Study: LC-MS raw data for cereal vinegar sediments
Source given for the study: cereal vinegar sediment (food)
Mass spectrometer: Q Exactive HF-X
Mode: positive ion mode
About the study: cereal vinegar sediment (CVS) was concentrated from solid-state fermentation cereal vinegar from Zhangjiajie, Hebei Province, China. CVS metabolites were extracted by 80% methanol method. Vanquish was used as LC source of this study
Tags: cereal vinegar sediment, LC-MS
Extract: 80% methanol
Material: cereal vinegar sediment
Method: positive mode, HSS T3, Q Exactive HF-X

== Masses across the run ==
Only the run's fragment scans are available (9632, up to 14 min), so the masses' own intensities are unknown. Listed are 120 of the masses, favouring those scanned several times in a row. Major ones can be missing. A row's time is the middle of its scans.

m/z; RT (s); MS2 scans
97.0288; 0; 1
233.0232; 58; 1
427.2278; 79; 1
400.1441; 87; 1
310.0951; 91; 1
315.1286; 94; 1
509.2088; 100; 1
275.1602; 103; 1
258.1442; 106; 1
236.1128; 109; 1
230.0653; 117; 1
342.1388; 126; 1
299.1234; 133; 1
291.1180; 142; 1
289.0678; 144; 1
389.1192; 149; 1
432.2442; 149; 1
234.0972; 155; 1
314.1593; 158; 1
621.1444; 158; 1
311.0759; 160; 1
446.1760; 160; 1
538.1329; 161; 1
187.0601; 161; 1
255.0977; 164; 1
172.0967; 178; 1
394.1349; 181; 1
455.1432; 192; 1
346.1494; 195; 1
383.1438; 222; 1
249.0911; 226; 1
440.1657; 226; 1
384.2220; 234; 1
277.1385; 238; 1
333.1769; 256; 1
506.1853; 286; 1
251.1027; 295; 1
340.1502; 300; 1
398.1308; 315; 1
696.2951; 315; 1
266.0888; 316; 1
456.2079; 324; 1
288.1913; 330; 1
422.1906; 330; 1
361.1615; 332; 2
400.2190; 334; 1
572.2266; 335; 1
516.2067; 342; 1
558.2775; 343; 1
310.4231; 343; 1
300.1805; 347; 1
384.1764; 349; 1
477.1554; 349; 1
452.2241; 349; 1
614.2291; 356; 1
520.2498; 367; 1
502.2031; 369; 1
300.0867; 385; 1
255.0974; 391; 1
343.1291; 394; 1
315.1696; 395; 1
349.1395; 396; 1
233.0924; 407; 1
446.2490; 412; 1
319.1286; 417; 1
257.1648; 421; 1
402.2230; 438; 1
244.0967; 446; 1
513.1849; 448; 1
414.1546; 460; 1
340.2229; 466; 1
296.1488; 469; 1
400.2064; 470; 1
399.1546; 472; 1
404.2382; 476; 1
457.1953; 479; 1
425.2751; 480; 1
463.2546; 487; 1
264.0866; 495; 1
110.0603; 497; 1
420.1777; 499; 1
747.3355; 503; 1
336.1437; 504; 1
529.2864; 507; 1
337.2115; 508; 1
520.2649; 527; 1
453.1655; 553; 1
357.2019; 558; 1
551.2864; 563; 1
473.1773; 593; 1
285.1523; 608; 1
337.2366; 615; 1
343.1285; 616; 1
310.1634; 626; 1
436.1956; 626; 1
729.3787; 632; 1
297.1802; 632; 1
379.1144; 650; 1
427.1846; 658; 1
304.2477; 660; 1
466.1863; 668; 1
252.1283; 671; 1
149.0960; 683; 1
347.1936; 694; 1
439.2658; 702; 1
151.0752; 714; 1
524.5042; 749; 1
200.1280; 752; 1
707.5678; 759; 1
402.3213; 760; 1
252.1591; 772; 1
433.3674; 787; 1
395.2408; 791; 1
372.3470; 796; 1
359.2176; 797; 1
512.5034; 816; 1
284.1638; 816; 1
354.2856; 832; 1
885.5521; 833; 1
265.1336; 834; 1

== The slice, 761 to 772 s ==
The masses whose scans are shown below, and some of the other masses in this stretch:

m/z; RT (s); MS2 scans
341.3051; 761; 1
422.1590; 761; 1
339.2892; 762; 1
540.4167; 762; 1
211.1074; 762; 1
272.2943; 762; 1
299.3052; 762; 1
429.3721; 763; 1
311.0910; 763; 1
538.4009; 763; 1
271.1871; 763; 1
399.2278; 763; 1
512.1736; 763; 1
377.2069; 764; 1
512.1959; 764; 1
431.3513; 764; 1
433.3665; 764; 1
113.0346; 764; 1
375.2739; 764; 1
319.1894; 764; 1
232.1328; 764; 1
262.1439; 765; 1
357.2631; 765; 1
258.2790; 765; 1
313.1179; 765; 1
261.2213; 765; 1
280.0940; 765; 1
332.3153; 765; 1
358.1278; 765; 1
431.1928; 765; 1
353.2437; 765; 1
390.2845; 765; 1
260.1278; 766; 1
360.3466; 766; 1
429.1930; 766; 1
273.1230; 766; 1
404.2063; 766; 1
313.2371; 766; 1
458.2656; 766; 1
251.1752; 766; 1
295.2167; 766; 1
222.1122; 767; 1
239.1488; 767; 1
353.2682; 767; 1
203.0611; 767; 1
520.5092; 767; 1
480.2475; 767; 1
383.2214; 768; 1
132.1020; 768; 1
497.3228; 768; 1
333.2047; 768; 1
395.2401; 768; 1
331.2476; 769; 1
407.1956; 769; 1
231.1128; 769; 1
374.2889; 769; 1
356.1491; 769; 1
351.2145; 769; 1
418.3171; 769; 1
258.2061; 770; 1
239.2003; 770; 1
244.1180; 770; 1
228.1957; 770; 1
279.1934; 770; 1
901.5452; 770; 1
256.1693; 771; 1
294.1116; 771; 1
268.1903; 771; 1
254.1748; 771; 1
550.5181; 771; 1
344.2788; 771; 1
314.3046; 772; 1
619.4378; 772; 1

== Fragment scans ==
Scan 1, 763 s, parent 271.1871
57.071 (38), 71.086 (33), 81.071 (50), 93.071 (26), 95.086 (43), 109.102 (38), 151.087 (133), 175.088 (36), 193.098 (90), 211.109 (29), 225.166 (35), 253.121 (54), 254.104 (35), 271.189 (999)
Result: Small ions: 57.071 C4H9+.

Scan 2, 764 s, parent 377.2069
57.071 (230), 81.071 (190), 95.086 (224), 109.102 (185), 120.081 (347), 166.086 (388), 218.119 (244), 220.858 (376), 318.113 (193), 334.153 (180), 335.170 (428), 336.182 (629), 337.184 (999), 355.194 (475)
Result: Small ions: 120.081 C8H10N+, 109.102 C8H13+, 95.086 C7H11+, 81.071 C6H9+.

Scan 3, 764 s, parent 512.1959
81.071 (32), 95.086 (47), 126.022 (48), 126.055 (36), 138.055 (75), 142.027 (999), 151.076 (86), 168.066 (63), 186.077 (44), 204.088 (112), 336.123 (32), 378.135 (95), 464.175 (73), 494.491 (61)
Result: Small ions: 168.066 C8H10NO3+, 138.055 C7H8NO2+.

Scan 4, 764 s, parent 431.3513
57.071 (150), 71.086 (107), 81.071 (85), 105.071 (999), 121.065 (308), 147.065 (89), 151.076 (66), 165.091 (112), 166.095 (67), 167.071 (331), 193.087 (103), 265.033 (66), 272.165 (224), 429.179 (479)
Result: Tentative composition C28H47O3+.
Annotated peaks: 57.071 = C4H9+; 71.086 = C5H11+; 81.071 = C6H9+; 105.071 = C8H9+; 121.065 = C8H9O+; 151.076 = C9H11O2+; 165.091 = C10H13O2+; 167.071 = C9H11O3+; 193.087 = C11H13O3+

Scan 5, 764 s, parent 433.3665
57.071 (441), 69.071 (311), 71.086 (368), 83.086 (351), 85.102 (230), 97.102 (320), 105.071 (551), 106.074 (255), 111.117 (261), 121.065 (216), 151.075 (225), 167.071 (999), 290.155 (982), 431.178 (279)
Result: Small ions: 121.065 C8H9O+, 111.117 C8H15+, 105.071 C8H9+, 97.102 C7H13+, 83.086 C6H11+, 71.086 C5H11+, 69.071 C5H9+, 57.071 C4H9+.

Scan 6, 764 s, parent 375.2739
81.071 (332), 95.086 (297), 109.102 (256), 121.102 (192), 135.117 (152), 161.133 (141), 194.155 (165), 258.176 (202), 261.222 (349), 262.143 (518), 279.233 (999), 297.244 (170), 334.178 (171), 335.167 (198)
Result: Ion C20H39O6+, likely [M+H]+ of C20H38O6; structure open.
Annotated peaks: 81.071 = C6H9+; 95.086 = C7H11+; 109.102 = C8H13+; 121.102 = C9H13+; 135.117 = C10H15+; 161.133 = C12H17+; 261.222 = C18H29O+; 279.233 = C18H31O2+; 297.244 = C18H33O3+ (C2H6O3 lost)

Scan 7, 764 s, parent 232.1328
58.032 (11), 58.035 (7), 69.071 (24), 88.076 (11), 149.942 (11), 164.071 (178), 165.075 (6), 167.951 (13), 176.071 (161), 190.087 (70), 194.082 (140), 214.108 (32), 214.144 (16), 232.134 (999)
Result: Composition C14H18NO2+; not identified further.
Annotated peaks: 69.071 = C5H9+; 88.076 = C4H10NO+; 164.071 = C9H10NO2+ (C5H8 lost); 176.071 = C10H10NO2+ (C4H8 lost); 190.087 = C11H12NO2+ (C3H6 lost); 232.134 = C14H18NO2+ precursor

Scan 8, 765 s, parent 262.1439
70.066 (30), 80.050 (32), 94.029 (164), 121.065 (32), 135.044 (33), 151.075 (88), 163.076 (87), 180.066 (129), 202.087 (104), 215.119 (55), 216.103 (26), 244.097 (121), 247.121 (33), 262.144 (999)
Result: Composition C15H20NO3+; not identified further.
Annotated peaks: 70.066 = C4H8N+; 80.050 = C5H6N+; 94.029 = C5H4NO+; 121.065 = C8H9O+; 135.044 = C8H7O2+; 151.075 = C9H11O2+; 163.076 = C10H11O2+ (C5H9NO lost); 180.066 = C9H10NO3+ (C6H10 lost); 202.087 = C12H12NO2+ (C3H8O lost); 216.103 = C13H14NO2+ (C2H6O lost); 247.121 = C14H17NO3+•; 262.144 = C15H20NO3+ precursor

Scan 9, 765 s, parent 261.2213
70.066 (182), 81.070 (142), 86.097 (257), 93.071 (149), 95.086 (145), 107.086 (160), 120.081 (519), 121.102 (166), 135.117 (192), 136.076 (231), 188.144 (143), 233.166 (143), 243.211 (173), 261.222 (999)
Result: Losses from the precursor: H2O to 243.211. Small ions: 135.117 C10H15+, 121.102 C9H13+, 107.086 C8H11+, 95.086 C7H11+, 93.071 C7H9+, 81.070 C6H9+.

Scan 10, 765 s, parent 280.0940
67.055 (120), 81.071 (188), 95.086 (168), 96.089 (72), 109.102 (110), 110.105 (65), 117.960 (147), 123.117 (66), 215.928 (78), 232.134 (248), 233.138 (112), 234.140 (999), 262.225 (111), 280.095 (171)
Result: Tentative composition C15H15NNaO3+. This ion alone may not settle the call.

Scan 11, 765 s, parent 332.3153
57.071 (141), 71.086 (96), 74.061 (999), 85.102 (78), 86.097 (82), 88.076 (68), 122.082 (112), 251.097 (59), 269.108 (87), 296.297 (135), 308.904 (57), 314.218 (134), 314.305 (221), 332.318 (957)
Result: Tentative composition C19H42NO3+.
Annotated peaks: 57.071 = C4H9+; 71.086 = C5H11+; 74.061 = C3H8NO+; 85.102 = C6H13+; 86.097 = C5H12N+; 88.076 = C4H10NO+; 122.082 = C4H12NO3+; 296.297 = C19H38NO+ (2 H2O lost); 332.318 = C19H42NO3+ precursor

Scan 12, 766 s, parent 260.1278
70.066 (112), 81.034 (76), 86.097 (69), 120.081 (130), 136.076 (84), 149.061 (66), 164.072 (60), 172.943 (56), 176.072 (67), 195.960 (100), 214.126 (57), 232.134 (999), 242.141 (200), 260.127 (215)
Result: Composition C15H18NO3+; not identified further.
Annotated peaks: 70.066 = C4H8N+; 81.034 = C5H5O+; 86.097 = C5H12N+; 120.081 = C8H10N+; 136.076 = C8H10NO+; 149.061 = C9H9O2+; 164.072 = C9H10NO2+ (C6H8O lost); 176.072 = C10H10NO2+ (C5H8O lost); 232.134 = C14H18NO2+ (CO lost); 260.127 = C15H18NO3+ precursor

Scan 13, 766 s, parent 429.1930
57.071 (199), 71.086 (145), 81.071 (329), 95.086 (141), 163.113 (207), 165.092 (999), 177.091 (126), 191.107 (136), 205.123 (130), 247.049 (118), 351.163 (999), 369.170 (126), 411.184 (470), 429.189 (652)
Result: Losses from the precursor: H2O to 411.184. Small ions: 163.113 C11H15O+, 95.086 C7H11+, 81.071 C6H9+, 71.086 C5H11+.

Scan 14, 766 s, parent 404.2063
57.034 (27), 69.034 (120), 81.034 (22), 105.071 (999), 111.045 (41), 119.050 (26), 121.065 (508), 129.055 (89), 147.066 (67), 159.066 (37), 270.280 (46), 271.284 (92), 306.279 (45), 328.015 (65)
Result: Ion C22H30NO6+, likely [M+NH4]+ of C22H26O6; structure open.
Annotated peaks: 69.034 = C4H5O+; 105.071 = C8H9+; 111.045 = C6H7O2+; 121.065 = C8H9O+; 129.055 = C6H9O3+; 147.066 = C6H11O4+
Candidates for C22H26O6 [M+NH4]+, with the chance of each: Cc1ccc(C2OC3COC(c4ccc(C)cc4)OC3C(C(O)CO)O2)cc1: 47%; Cc1ccc(C2OCC(C(O)C(O)C3COC(c4ccc(C)cc4)O3)O2)cc1: 9%; Cc1ccccc1C1OC2COC(c3ccccc3C)OC2C(C(O)CO)O1: 4%; Cc1ccc(C2OCC(C3OC(c4ccc(C)cc4)OC3C(O)CO)O2)cc1: 3%; something else: 37%

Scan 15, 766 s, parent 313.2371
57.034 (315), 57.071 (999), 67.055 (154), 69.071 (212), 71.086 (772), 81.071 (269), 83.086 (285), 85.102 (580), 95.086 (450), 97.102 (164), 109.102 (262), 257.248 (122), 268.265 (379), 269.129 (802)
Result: Composition C18H33O4+; not identified further.
Annotated peaks: 57.034 = C3H5O+; 57.071 = C4H9+; 67.055 = C5H7+; 69.071 = C5H9+; 71.086 = C5H11+; 81.071 = C6H9+; 83.086 = C6H11+; 85.102 = C6H13+; 95.086 = C7H11+; 97.102 = C7H13+; 109.102 = C8H13+; 257.248 = C16H33O2+ (C2O2 lost)

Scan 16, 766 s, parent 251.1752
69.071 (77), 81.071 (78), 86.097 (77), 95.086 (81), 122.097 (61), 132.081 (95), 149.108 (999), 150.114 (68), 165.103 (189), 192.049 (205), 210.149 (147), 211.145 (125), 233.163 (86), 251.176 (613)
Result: Composition C14H23N2O2+; not identified further.
Annotated peaks: 69.071 = C5H9+; 81.071 = C6H9+; 86.097 = C5H12N+; 95.086 = C7H11+; 122.097 = C8H12N+; 132.081 = C9H10N+; 149.108 = C9H13N2+; 165.103 = C9H13N2O+ (C5H10O lost); 210.149 = C12H20NO2+ (C2H3N lost); 211.145 = C11H19N2O2+ (C3H4 lost); 251.176 = C14H23N2O2+ precursor

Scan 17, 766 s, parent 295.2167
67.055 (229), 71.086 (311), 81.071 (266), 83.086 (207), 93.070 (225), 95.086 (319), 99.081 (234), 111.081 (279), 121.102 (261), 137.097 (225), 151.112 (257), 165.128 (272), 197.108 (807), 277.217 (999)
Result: Small ions: 121.102 C9H13+, 95.086 C7H11+, 93.070 C7H9+, 83.086 C6H11+, 81.071 C6H9+, 71.086 C5H11+, 67.055 C5H7+.

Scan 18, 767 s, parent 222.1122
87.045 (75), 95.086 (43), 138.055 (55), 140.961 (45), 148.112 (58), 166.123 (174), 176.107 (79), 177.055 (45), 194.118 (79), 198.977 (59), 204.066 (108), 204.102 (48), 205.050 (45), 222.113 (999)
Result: Composition C12H16NO3+; not identified further.
Annotated peaks: 87.045 = C4H7O2+; 95.086 = C7H11+; 138.055 = C7H8NO2+ (C5H8O lost); 148.112 = C10H14N+ (C2H2O3 lost); 166.123 = C10H16NO+ (C2O2 lost); 176.107 = C11H14NO+ (CH2O2 lost); 177.055 = C10H9O3+ (C2H7N lost); 194.118 = C11H16NO2+ (CO lost); 204.102 = C12H14NO2+ (H2O lost); 222.113 = C12H16NO3+ precursor

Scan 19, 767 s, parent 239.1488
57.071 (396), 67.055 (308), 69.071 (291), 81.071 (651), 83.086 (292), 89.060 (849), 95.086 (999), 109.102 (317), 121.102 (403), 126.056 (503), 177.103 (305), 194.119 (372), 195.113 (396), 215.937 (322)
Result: Small ions: 109.102 C8H13+, 95.086 C7H11+, 89.060 C4H9O2+, 83.086 C6H11+, 81.071 C6H9+, 67.055 C5H7+.

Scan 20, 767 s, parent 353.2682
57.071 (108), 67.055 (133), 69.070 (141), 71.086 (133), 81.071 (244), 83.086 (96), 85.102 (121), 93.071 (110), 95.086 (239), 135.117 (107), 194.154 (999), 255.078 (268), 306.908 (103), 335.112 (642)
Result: Tentative composition C21H37O4+.

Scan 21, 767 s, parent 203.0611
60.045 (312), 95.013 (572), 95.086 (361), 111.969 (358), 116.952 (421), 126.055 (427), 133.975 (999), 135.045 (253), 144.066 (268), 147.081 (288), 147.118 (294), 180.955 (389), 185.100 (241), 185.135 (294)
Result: Small ions: 144.066 C6H10NO3+, 126.055 C6H8NO2+.

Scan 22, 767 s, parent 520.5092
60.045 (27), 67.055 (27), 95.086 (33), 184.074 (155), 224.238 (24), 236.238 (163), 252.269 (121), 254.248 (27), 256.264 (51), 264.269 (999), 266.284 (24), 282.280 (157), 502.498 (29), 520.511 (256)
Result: Composition C34H66NO2+; not identified further.
Annotated peaks: 236.238 = C16H30N+; 252.269 = C17H34N+; 256.264 = C16H34NO+; 264.269 = C18H34N+; 282.280 = C18H36NO+; 520.511 = C34H66NO2+ precursor

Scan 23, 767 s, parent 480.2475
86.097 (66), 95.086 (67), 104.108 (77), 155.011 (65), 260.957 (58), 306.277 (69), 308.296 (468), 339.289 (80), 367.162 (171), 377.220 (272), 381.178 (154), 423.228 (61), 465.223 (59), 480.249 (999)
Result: Small ions: 104.108 C5H14NO+, 95.086 C7H11+, 86.097 C5H12N+.

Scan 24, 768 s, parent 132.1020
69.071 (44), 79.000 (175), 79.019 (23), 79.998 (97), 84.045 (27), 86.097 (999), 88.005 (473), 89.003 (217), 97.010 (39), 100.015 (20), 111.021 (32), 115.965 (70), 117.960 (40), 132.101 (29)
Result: Ion C6H14NO2+, likely [M+H]+ of C6H13NO2; structure open.
Annotated peaks: 69.071 = C5H9+ (CH5NO2 lost); 86.097 = C5H12N+ (CH2O2 lost); 132.101 = C6H14NO2+ precursor
Candidates for C6H13NO2 [M+H]+, with the chance of each: Leucine, CC(C)CC(N)C(=O)O: 6%; Isoleucine, CCC(C)C(N)C(=O)O: 6%; Norleucine, CCCCC(N)C(=O)O: 4%; something else: 84%

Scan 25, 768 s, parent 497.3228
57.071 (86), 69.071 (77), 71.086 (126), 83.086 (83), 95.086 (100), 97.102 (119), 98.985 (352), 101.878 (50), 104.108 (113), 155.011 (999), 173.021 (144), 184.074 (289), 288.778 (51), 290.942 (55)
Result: [M+H]+ of LPG O-18:1, C24H49O8P.
Annotated peaks: 57.071 = C4H9+; 69.071 = C5H9+; 71.086 = C5H11+; 83.086 = C6H11+; 95.086 = C7H11+; 97.102 = C7H13+; 98.985 = H4O4P+; 155.011 = C3H8O5P+; 173.021 = C3H10O6P+

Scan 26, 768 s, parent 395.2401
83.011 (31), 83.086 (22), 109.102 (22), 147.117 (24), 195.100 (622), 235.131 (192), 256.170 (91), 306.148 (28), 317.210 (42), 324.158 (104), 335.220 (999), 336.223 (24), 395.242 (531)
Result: Ion C20H36NaO6+, likely [M+Na]+ of C20H36O6; structure open.
Annotated peaks: 195.100 = C9H16NaO3+; 235.131 = C12H20NaO3+; 317.210 = C18H30NaO3+ (C2H6O3 lost); 335.220 = C18H32NaO4+ (C2H4O2 lost); 395.242 = C20H36NaO6+ precursor
Candidates for C20H36O6 [M+Na]+, with the chance of each: CCCCCC(O)C(C=CC(O)CCCCCCCC(=O)O)OC(C)=O (in silico): 7%; CCCCCC(OC(C)=O)C(O)C=CC(O)CCCCCCCC(=O)O (in silico): 3%; something else: 90%

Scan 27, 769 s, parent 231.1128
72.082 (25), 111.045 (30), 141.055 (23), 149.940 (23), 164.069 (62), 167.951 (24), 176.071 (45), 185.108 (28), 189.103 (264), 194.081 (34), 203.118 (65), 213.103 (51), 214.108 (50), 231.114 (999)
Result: Composition C13H15N2O2+; not identified further.
Annotated peaks: 72.082 = C4H10N+; 111.045 = C6H7O2+; 176.071 = C10H10NO2+ (C3H5N lost); 185.108 = C12H13N2+ (CH2O2 lost); 189.103 = C11H13N2O+ (C2H2O lost); 203.118 = C12H15N2O+ (CO lost); 213.103 = C13H13N2O+ (H2O lost); 231.114 = C13H15N2O2+ precursor

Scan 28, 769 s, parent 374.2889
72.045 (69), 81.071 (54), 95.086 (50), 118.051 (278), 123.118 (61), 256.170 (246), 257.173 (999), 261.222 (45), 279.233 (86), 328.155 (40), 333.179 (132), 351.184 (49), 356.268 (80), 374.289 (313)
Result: Small ions: 123.118 C9H15+, 118.051 C4H8NO3+, 95.086 C7H11+, 81.071 C6H9+, 72.045 C3H6NO+.

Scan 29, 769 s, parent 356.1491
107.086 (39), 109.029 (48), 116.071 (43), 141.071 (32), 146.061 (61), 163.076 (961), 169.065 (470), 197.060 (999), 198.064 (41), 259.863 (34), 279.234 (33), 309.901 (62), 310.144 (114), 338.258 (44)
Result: Ion C20H22NO5+, likely [M+H]+ of C20H21NO5; structure open.
Annotated peaks: 109.029 = C6H5O2+; 116.071 = C5H10NO2+; 146.061 = C9H8NO+; 163.076 = C10H11O2+; 169.065 = C12H9O+; 197.060 = C13H9O2+; 310.144 = C19H20NO3+ (CH2O2 lost)

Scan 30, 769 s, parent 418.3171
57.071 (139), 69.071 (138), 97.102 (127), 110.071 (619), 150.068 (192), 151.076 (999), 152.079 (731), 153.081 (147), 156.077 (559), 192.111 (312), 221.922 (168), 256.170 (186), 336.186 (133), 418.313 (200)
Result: Small ions: 156.077 C6H10N3O2+, 110.071 C5H8N3+, 97.102 C7H13+, 69.071 C5H9+.

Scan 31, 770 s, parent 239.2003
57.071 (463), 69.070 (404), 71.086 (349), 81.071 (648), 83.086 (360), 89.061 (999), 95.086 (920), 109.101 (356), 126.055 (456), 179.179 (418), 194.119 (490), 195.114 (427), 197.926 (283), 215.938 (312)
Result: Losses from the precursor: C2H4O2 to 179.179. Small ions: 109.101 C8H13+, 95.086 C7H11+, 89.061 C4H9O2+, 83.086 C6H11+, 81.071 C6H9+, 71.086 C5H11+, 69.070 C5H9+.

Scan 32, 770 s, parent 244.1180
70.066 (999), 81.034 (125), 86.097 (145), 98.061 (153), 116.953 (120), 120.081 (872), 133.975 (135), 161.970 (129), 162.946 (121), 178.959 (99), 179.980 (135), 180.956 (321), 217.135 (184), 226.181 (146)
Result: Ion C11H18NO5+, likely [M+H]+ of C11H17NO5; structure open. Likely class: Carboxylic acids and derivatives.
Annotated peaks: 70.066 = C4H8N+; 81.034 = C5H5O+; 86.097 = C5H12N+; 98.061 = C5H8NO+; 120.081 = C8H10N+

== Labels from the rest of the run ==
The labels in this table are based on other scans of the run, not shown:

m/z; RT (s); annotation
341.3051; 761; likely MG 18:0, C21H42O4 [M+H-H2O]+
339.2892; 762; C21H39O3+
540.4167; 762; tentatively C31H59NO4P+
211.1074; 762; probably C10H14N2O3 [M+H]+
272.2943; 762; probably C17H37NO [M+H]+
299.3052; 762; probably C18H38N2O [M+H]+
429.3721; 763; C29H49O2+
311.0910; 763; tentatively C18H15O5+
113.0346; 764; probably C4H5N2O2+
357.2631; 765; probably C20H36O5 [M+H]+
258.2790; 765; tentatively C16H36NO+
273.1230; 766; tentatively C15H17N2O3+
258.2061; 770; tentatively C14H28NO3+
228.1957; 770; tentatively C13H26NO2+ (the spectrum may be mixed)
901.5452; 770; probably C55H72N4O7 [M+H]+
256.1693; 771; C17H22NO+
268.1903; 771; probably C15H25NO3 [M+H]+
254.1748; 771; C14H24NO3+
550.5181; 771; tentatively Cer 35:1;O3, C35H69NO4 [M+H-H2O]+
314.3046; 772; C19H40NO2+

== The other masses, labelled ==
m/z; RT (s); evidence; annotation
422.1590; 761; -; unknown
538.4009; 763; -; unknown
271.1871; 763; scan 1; unknown
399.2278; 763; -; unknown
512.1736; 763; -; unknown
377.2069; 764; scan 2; unknown
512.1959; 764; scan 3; unknown
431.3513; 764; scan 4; tentatively C28H47O3+
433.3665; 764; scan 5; unknown
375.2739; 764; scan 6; probably C20H38O6 [M+H]+
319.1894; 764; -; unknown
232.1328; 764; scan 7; C14H18NO2+
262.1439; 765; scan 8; C15H20NO3+
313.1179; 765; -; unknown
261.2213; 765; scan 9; unknown
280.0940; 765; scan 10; tentatively C15H15NNaO3+
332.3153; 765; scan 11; tentatively C19H42NO3+
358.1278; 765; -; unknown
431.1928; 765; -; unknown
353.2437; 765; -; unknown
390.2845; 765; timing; probably [M+NH4]+ of the molecule that gives 395.2401 (C20H36O6)
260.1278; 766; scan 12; C15H18NO3+
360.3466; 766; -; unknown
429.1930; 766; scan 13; unknown
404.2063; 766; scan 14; probably C22H26O6 [M+NH4]+
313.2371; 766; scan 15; C18H33O4+
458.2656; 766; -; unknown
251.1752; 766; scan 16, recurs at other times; C14H23N2O2+ (perhaps background, or a peak's tail)
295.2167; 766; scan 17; unknown
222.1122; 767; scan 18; C12H16NO3+
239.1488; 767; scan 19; unknown
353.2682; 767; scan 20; tentatively C21H37O4+
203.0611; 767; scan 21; unknown
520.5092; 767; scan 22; C34H66NO2+
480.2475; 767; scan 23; unknown
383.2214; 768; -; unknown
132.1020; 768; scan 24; probably C6H13NO2 [M+H]+
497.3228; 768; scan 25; LPG O-18:1, C24H49O8P [M+H]+
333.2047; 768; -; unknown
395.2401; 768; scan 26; probably C20H36O6 [M+Na]+
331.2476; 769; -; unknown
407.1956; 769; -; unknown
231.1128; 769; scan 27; C13H15N2O2+
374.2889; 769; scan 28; unknown
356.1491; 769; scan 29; probably C20H21NO5 [M+H]+
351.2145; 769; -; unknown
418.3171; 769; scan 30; unknown
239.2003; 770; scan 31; unknown
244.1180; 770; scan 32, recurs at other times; probably C11H17NO5 [M+H]+ (perhaps background, or a peak's tail)
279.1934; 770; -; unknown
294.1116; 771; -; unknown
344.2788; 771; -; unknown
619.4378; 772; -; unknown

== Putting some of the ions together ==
- At 768 s, 2 masses probably come from one molecule, C20H36O6: 395.2401 [M+Na]+ and 390.2845 [M+NH4]+.